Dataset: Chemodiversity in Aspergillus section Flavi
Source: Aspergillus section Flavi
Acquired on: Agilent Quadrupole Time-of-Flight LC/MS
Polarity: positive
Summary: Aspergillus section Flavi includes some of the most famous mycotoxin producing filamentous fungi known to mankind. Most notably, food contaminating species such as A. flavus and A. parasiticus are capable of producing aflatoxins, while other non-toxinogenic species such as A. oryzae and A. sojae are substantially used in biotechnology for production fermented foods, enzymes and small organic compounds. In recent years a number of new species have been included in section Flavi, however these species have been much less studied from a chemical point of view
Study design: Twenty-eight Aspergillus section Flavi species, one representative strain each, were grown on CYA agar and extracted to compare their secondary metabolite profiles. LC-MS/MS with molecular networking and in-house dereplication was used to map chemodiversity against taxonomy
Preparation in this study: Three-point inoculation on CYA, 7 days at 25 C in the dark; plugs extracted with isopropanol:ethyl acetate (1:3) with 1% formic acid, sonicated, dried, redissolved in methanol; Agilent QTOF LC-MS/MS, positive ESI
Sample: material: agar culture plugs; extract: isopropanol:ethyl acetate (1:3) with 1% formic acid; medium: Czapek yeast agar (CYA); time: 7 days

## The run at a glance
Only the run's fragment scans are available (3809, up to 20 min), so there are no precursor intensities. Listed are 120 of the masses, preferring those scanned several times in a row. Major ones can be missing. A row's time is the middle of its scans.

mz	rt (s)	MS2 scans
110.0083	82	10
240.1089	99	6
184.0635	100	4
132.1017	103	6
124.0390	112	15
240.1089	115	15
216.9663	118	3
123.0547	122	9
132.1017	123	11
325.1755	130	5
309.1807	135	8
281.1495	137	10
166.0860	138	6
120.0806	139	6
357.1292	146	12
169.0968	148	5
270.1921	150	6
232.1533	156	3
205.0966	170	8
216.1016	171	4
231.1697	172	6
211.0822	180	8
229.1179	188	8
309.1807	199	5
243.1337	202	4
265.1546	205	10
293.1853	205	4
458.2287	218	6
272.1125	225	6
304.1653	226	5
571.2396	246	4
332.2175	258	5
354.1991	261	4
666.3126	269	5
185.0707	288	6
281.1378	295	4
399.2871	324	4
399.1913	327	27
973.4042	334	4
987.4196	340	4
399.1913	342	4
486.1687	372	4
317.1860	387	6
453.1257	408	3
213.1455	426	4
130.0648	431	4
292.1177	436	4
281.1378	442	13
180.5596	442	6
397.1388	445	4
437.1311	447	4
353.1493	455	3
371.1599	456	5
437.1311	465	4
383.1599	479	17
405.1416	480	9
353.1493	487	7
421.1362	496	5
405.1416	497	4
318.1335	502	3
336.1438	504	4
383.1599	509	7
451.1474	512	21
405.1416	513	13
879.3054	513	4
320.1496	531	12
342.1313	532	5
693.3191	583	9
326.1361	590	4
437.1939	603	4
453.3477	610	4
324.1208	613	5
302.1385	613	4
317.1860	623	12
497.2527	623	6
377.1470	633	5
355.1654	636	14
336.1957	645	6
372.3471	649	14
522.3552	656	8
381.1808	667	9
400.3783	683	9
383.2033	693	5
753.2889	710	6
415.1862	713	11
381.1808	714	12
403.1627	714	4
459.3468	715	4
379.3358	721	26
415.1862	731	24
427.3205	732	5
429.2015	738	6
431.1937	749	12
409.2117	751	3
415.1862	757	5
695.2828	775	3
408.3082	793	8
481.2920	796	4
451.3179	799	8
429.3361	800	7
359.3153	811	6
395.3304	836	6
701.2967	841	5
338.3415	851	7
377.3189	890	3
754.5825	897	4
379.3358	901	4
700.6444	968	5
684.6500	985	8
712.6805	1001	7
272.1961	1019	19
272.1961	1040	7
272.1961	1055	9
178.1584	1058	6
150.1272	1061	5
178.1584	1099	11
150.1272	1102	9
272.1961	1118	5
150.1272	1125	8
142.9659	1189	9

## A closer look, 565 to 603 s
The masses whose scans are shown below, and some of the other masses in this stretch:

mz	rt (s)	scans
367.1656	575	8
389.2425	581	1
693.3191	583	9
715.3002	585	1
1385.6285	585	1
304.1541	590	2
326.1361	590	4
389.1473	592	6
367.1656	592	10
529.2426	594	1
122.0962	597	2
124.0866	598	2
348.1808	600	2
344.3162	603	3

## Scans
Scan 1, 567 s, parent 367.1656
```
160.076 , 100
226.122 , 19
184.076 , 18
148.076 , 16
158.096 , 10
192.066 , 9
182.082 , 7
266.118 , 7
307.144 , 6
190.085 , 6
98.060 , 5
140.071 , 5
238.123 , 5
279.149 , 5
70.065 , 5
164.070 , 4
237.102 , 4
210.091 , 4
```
Fragment formulas: 226.122 C15H16NO+, 192.066 C10H10NO3+, 184.076 C12H10NO+, 160.076 C10H10NO+, 158.096 C11H12N+, 148.076 C9H10NO+. Likely formula C21H22N2O4 ([M+H]+, ion C21H23N2O4+).
Chance of each structure for C21H22N2O4 [M+H]+: Speradine a, CC(=O)C1=C(O)C2C3C4C(=O)N(C)c5cccc(c54)CC3C(C)(C)N2C1=O (42%) | none of these (58%)

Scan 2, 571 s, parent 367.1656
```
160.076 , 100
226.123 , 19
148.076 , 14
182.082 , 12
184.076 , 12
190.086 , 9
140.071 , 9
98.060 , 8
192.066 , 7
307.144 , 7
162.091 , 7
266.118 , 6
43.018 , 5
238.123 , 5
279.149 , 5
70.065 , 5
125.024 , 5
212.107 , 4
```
Fragments: 226.123 C15H16NO+, 190.086 C11H12NO2+, 184.076 C12H10NO+, 182.082 C9H12NO3+, 160.076 C10H10NO+, 148.076 C9H10NO+. Likely formula C21H22N2O4 ([M+H]+, ion C21H23N2O4+).
Chance of each structure for C21H22N2O4 [M+H]+: Speradine a, CC(=O)C1=C(O)C2C3C4C(=O)N(C)c5cccc(c54)CC3C(C)(C)N2C1=O (42%) | none of these (58%)

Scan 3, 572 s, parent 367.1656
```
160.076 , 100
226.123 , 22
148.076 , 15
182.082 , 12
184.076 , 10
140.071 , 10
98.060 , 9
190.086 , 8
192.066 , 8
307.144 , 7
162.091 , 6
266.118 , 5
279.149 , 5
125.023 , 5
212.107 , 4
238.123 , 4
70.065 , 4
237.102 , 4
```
Fragments: 226.123 C15H16NO+, 160.076 C10H10NO+. Likely formula C21H22N2O4 ([M+H]+, ion C21H23N2O4+).
Chance of each structure for C21H22N2O4 [M+H]+: Speradine a, CC(=O)C1=C(O)C2C3C4C(=O)N(C)c5cccc(c54)CC3C(C)(C)N2C1=O (42%) | none of these (58%)

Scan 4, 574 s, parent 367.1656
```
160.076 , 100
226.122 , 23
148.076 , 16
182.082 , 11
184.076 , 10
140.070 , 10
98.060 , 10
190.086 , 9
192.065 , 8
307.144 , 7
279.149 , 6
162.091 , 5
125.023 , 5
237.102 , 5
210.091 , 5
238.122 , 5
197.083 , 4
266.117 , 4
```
Peaks explained: 226.122 C15H16NO+, 160.076 C10H10NO+. Likely formula C21H22N2O4 ([M+H]+, ion C21H23N2O4+).
Chance of each structure for C21H22N2O4 [M+H]+: Speradine a, CC(=O)C1=C(O)C2C3C4C(=O)N(C)c5cccc(c54)CC3C(C)(C)N2C1=O (42%) | none of these (58%)

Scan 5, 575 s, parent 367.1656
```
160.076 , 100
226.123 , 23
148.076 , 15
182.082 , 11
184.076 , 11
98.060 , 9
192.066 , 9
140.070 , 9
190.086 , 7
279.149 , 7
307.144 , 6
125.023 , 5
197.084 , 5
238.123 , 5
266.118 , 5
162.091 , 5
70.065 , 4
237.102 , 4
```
Assigned product ions: 226.123 C15H16NO+, 184.076 C12H10NO+, 160.076 C10H10NO+, 148.076 C9H10NO+. Likely formula C21H22N2O4 ([M+H]+, ion C21H23N2O4+).
Chance of each structure for C21H22N2O4 [M+H]+: Speradine a, CC(=O)C1=C(O)C2C3C4C(=O)N(C)c5cccc(c54)CC3C(C)(C)N2C1=O (42%) | none of these (58%)

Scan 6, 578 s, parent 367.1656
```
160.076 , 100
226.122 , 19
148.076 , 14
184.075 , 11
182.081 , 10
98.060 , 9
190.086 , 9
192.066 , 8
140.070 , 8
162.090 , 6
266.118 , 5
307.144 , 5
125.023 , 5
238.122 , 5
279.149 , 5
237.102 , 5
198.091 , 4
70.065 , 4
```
Fragment formulas: 226.122 C15H16NO+, 184.075 C12H10NO+, 160.076 C10H10NO+, 148.076 C9H10NO+. Likely formula C21H22N2O4 ([M+H]+, ion C21H23N2O4+).
Chance of each structure for C21H22N2O4 [M+H]+: Speradine a, CC(=O)C1=C(O)C2C3C4C(=O)N(C)c5cccc(c54)CC3C(C)(C)N2C1=O (42%) | none of these (58%)

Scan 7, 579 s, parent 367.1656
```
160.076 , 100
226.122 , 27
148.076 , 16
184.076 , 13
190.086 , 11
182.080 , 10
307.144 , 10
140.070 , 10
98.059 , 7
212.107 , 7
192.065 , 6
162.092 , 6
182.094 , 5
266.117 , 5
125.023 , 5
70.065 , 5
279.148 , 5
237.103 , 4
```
Assigned ions: 226.122 C15H16NO+, 184.076 C12H10NO+, 160.076 C10H10NO+, 148.076 C9H10NO+. Likely formula C21H22N2O4 ([M+H]+, ion C21H23N2O4+).
Chance of each structure for C21H22N2O4 [M+H]+: Speradine a, CC(=O)C1=C(O)C2C3C4C(=O)N(C)c5cccc(c54)CC3C(C)(C)N2C1=O (42%) | none of these (58%)

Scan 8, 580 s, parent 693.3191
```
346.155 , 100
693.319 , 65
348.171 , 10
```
Fragments: 348.171 C21H22N3O2+, 346.155 C21H20N3O2+. Tentative composition C42H41N6O4+. Likely class: Indoles and derivatives.

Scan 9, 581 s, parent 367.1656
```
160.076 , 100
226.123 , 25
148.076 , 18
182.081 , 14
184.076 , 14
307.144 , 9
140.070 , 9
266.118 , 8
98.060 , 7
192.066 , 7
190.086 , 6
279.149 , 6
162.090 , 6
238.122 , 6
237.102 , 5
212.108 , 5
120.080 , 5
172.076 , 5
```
Assigned ions: 226.123 C15H16NO+, 160.076 C10H10NO+. Likely formula C21H22N2O4 ([M+H]+, ion C21H23N2O4+).
Chance of each structure for C21H22N2O4 [M+H]+: Speradine a, CC(=O)C1=C(O)C2C3C4C(=O)N(C)c5cccc(c54)CC3C(C)(C)N2C1=O (42%) | none of these (58%)

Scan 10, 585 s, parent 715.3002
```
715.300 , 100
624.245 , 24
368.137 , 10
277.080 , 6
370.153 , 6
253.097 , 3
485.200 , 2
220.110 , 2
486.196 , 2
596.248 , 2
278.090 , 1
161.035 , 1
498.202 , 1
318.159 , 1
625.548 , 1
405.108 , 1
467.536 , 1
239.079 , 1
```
Fragments: 596.248 C36H35N3NaO4+, 486.196 C35H24N3+, 318.159 C20H20N3O+, 278.090 C14H13N3NaO2+, 277.080 C12H10N6NaO+. Likely formula C42H40N6O4 ([M+Na]+, ion C42H40N6NaO4+). Likely class: Indoles and derivatives.
Chance of each structure for C42H40N6O4 [M+Na]+: Ditryptophenaline, CN1C(=O)C2CC3(C45CC6C(=O)N(C)C(Cc7ccccc7)C(=O)N6C4Nc4ccccc45)c4ccccc4NC3N2C(=O)C1Cc1ccccc1 (19%) | CN1C(=O)C(Cc2cn(C34CC5C(=O)N(C)C(Cc6ccccc6)C(=O)N5C3Nc3ccccc34)c3ccccc23)NC(=O)C1Cc1ccccc1 (8%) | none of these (73%)

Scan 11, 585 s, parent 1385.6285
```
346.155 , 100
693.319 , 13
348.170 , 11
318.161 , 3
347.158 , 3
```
Tentative composition C84H81N12O8+. Another ion of the same compound would help confirm this.

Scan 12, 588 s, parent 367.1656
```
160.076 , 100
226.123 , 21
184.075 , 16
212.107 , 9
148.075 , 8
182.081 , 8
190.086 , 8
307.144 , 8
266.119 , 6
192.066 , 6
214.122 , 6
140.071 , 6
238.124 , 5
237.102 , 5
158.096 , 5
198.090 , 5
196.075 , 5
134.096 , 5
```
Assigned ions: 226.123 C15H16NO+, 160.076 C10H10NO+. Likely formula C21H22N2O4 ([M+H]+, ion C21H23N2O4+).
Chance of each structure for C21H22N2O4 [M+H]+: Speradine a, CC(=O)C1=C(O)C2C3C4C(=O)N(C)c5cccc(c54)CC3C(C)(C)N2C1=O (42%) | none of these (58%)

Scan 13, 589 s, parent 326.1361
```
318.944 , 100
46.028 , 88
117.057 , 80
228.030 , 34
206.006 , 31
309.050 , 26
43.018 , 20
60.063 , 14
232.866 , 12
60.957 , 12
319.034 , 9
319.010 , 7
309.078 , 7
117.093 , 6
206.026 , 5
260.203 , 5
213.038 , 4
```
Tentative composition C17H21NNaO4+. This scan alone may not settle the call. Some main peaks are unassigned, so the spectrum may be mixed.

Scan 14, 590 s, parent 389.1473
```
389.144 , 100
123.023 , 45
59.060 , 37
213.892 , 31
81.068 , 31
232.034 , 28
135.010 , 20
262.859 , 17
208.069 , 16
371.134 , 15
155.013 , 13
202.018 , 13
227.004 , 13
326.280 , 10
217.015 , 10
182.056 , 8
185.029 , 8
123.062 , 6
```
Likely formula C21H22N2O4 ([M+Na]+, ion C21H22N2NaO4+). Likely class: Isoindoles and derivatives. Another ion of the same compound would help confirm this.

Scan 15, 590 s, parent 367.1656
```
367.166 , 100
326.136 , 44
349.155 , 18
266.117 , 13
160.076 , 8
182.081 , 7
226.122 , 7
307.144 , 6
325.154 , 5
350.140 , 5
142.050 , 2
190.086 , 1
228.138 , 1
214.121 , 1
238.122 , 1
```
Fragments: 349.155 C21H21N2O3+, 326.136 C19H20NO4+, 266.117 C17H16NO2+, 160.076 C10H10NO+. Composition C21H23N2O4+; not identified further. Likely class: Isoindoles and derivatives.

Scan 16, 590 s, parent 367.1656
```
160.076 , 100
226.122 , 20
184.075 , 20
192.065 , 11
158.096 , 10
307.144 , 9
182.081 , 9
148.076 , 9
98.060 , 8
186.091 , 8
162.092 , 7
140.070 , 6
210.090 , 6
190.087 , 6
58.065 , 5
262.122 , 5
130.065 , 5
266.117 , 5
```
Likely formula C21H22N2O4 ([M+H]+, ion C21H23N2O4+).
Chance of each structure for C21H22N2O4 [M+H]+: Speradine a, CC(=O)C1=C(O)C2C3C4C(=O)N(C)c5cccc(c54)CC3C(C)(C)N2C1=O (42%) | none of these (58%)

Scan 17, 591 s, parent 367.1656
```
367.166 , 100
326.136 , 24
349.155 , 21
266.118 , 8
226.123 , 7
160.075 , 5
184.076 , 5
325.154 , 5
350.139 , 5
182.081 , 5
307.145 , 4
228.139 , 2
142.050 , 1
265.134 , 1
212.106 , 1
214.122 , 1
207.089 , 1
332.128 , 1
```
Assigned product ions: 349.155 C21H21N2O3+, 326.136 C19H20NO4+, 266.118 C17H16NO2+, 226.123 C15H16NO+, 184.076 C12H10NO+, 160.075 C10H10NO+. Composition C21H23N2O4+; not identified further. Likely class: Isoindoles and derivatives.

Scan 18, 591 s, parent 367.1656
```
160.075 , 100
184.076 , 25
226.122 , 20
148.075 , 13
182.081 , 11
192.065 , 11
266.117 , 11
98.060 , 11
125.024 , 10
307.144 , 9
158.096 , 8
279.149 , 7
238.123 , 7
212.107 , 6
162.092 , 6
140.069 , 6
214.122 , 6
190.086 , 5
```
Fragments: 226.122 C15H16NO+, 192.065 C10H10NO3+, 184.076 C12H10NO+, 182.081 C9H12NO3+, 160.075 C10H10NO+, 148.075 C9H10NO+. Likely formula C21H22N2O4 ([M+H]+, ion C21H23N2O4+).
Chance of each structure for C21H22N2O4 [M+H]+: Speradine a, CC(=O)C1=C(O)C2C3C4C(=O)N(C)c5cccc(c54)CC3C(C)(C)N2C1=O (42%) | none of these (58%)

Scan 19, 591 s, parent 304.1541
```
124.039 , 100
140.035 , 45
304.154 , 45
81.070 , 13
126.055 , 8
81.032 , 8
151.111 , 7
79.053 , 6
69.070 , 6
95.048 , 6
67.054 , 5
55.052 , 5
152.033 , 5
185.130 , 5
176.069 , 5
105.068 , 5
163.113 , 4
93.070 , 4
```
Assigned product ions: 140.035 C6H6NO3+, 124.039 C6H6NO2+, 81.070 C6H9+. Likely formula C17H21NO4 ([M+H]+, ion C17H22NO4+).
Chance of each structure for C17H21NO4 [M+H]+: pyranonigrin K, CCCCCC=CC=Cc1oc2c(c(=O)c1O)C(=O)NC2C (28%) | Solanapyrone F, CC1C=CC2CC(O)CCC2C1c1cc(N)c(C=O)c(=O)o1 (12%) | O=C(C=CC=CC1CCCCC1)NC1=CC(O)C2OC2C1=O (4%) | none of these (56%)

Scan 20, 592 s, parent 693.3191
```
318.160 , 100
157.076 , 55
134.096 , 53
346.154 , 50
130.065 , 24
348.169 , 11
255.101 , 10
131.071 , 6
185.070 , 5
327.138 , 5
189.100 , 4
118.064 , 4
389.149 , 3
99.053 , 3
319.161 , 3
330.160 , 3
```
Comes out with scan 10, and together they fit one molecule, C42H40N6O4, as [M+Na]+ there and [M+H]+ here. That would make the ion C42H41N6O4+.
Chance of each structure for C42H40N6O4 [M+H]+: Ditryptophenaline, CN1C(=O)C2CC3(C45CC6C(=O)N(C)C(Cc7ccccc7)C(=O)N6C4Nc4ccccc45)c4ccccc4NC3N2C(=O)C1Cc1ccccc1 (41%) | CN1C(=O)C(Cc2cn(C34CC5C(=O)N(C)C(Cc6ccccc6)C(=O)N5C3Nc3ccccc34)c3ccccc23)NC(=O)C1Cc1ccccc1 (20%) | CN1C(=O)C(Cc2c[nH]c3cc(C45CC6C(=O)N(C)C(Cc7ccccc7)C(=O)N6C4Nc4ccccc45)ccc23)NC(=O)C1Cc1ccccc1 (5%) | none of these (34%)

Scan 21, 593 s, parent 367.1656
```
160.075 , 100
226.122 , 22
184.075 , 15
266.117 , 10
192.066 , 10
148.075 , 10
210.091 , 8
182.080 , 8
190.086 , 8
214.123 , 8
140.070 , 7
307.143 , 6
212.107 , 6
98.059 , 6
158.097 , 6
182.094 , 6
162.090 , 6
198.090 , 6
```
Fragments: 226.122 C15H16NO+, 184.075 C12H10NO+, 160.075 C10H10NO+. Likely formula C21H22N2O4 ([M+H]+, ion C21H23N2O4+).
Chance of each structure for C21H22N2O4 [M+H]+: Speradine a, CC(=O)C1=C(O)C2C3C4C(=O)N(C)c5cccc(c54)CC3C(C)(C)N2C1=O (42%) | none of these (58%)

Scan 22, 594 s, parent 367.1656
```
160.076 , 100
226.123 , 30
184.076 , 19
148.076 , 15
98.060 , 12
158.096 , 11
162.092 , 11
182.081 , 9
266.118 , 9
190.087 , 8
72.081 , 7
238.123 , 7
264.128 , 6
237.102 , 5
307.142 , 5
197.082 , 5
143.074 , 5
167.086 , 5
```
Assigned product ions: 226.123 C15H16NO+, 184.076 C12H10NO+, 160.076 C10H10NO+, 148.076 C9H10NO+. Likely formula C21H22N2O4 ([M+H]+, ion C21H23N2O4+).
Chance of each structure for C21H22N2O4 [M+H]+: Speradine a, CC(=O)C1=C(O)C2C3C4C(=O)N(C)c5cccc(c54)CC3C(C)(C)N2C1=O (42%) | none of these (58%)

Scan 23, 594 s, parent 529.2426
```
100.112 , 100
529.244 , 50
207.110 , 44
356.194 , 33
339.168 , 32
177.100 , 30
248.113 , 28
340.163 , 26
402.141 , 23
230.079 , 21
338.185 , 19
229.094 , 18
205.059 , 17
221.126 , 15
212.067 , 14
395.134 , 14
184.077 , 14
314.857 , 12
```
By mass alone: 100.112 C6H14N+.

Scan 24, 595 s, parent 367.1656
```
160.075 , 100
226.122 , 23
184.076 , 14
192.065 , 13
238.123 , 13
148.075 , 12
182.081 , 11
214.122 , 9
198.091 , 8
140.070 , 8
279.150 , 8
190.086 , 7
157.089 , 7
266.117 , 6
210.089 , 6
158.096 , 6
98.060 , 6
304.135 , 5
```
Assigned ions: 238.123 C16H16NO+, 226.122 C15H16NO+, 192.065 C10H10NO3+, 184.076 C12H10NO+, 160.075 C10H10NO+, 148.075 C9H10NO+. Likely formula C21H22N2O4 ([M+H]+, ion C21H23N2O4+).
Chance of each structure for C21H22N2O4 [M+H]+: Speradine a, CC(=O)C1=C(O)C2C3C4C(=O)N(C)c5cccc(c54)CC3C(C)(C)N2C1=O (42%) | none of these (58%)

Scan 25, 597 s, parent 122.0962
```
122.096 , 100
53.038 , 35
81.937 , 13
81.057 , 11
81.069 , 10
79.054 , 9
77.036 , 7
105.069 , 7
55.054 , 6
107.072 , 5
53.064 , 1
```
Fragment formulas: 81.069 C6H9+, 79.054 C6H7+, 53.038 C4H5+. Composition C8H12N+; not identified further.

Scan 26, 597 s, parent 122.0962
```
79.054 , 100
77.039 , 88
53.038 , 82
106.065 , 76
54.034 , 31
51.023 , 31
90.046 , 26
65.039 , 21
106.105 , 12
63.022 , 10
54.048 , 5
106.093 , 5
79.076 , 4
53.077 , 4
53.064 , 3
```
Assigned product ions: 79.054 C6H7+, 77.039 C6H5+. Composition C8H12N+; not identified further. Likely class: Pyridines and derivatives.

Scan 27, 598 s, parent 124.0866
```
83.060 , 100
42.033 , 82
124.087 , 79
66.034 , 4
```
Fragment formulas: 83.060 C4H7N2+, 66.034 C4H4N+, 42.033 C2H4N+. Composition C6H10N3+; not identified further.

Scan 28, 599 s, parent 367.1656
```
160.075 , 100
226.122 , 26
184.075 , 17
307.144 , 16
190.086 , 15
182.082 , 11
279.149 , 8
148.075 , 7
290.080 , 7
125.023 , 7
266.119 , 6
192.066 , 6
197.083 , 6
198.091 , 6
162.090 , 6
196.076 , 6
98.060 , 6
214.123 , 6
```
Assigned ions: 307.144 C19H19N2O2+, 226.122 C15H16NO+, 190.086 C11H12NO2+, 184.075 C12H10NO+, 182.082 C9H12NO3+, 160.075 C10H10NO+. Likely formula C21H22N2O4 ([M+H]+, ion C21H23N2O4+).
Chance of each structure for C21H22N2O4 [M+H]+: Speradine a, CC(=O)C1=C(O)C2C3C4C(=O)N(C)c5cccc(c54)CC3C(C)(C)N2C1=O (42%) | none of these (58%)

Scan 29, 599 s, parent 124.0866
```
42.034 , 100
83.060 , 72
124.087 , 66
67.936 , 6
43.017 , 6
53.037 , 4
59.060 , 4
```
Assigned product ions: 83.060 C4H7N2+, 42.034 C2H4N+. Composition C6H10N3+; not identified further.

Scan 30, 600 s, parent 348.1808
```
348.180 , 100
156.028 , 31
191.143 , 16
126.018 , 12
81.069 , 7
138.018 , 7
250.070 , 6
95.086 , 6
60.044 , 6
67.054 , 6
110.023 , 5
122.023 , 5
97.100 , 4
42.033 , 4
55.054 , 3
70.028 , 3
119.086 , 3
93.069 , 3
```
Likely formula C19H25NO5 ([M+H]+, ion C19H26NO5+). This scan alone may not settle the call.
Chance of each structure for C19H25NO5 [M+H]+: CCCCCCCC=CC=Cc1oc2c(c(=O)c1O)C(=O)NC2CO (in silico) (16%) | none of these (84%)

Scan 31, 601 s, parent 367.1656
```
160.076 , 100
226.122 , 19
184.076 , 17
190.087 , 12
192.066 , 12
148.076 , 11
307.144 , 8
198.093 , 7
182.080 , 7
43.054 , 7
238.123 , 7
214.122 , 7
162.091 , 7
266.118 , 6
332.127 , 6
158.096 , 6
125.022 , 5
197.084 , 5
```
Likely formula C21H22N2O4 ([M+H]+, ion C21H23N2O4+).
Chance of each structure for C21H22N2O4 [M+H]+: Speradine a, CC(=O)C1=C(O)C2C3C4C(=O)N(C)c5cccc(c54)CC3C(C)(C)N2C1=O (42%) | none of these (58%)

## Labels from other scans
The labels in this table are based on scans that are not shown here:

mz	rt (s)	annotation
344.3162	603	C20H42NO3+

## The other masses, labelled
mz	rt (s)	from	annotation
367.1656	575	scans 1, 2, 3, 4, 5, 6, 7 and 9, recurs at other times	probably C21H22N2O4 [M+H]+ (perhaps background, or a peak's tail)
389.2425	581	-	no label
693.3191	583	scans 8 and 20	probably C42H40N6O4 [M+H]+
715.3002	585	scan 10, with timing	probably [M+Na]+ of the molecule that gives 693.3191 (C42H40N6O4)
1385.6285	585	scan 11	tentatively C84H81N12O8+
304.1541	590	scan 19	probably C17H21NO4 [M+H]+
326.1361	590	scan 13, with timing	probably [M+Na]+ of the molecule that gives 304.1541 (C17H21NO4)
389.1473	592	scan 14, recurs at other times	probably C21H22N2O4 [M+Na]+ (perhaps background, or a peak's tail)
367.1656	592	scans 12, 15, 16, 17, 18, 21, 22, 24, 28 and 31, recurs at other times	probably C21H22N2O4 [M+H]+ (perhaps background, or a peak's tail)
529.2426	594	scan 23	no label
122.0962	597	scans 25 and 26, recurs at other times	C8H12N+ (perhaps background, or a peak's tail)
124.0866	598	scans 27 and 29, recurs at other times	C6H10N3+ (perhaps background, or a peak's tail)
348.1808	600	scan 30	probably C19H25NO5 [M+H]+

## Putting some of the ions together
- At 583 s, 2 masses probably come from one molecule, C42H40N6O4: 693.3191 [M+H]+ and 715.3002 [M+Na]+.
- At 590 s, 2 masses probably come from one molecule, C17H21NO4: 304.1541 [M+H]+ and 326.1361 [M+Na]+.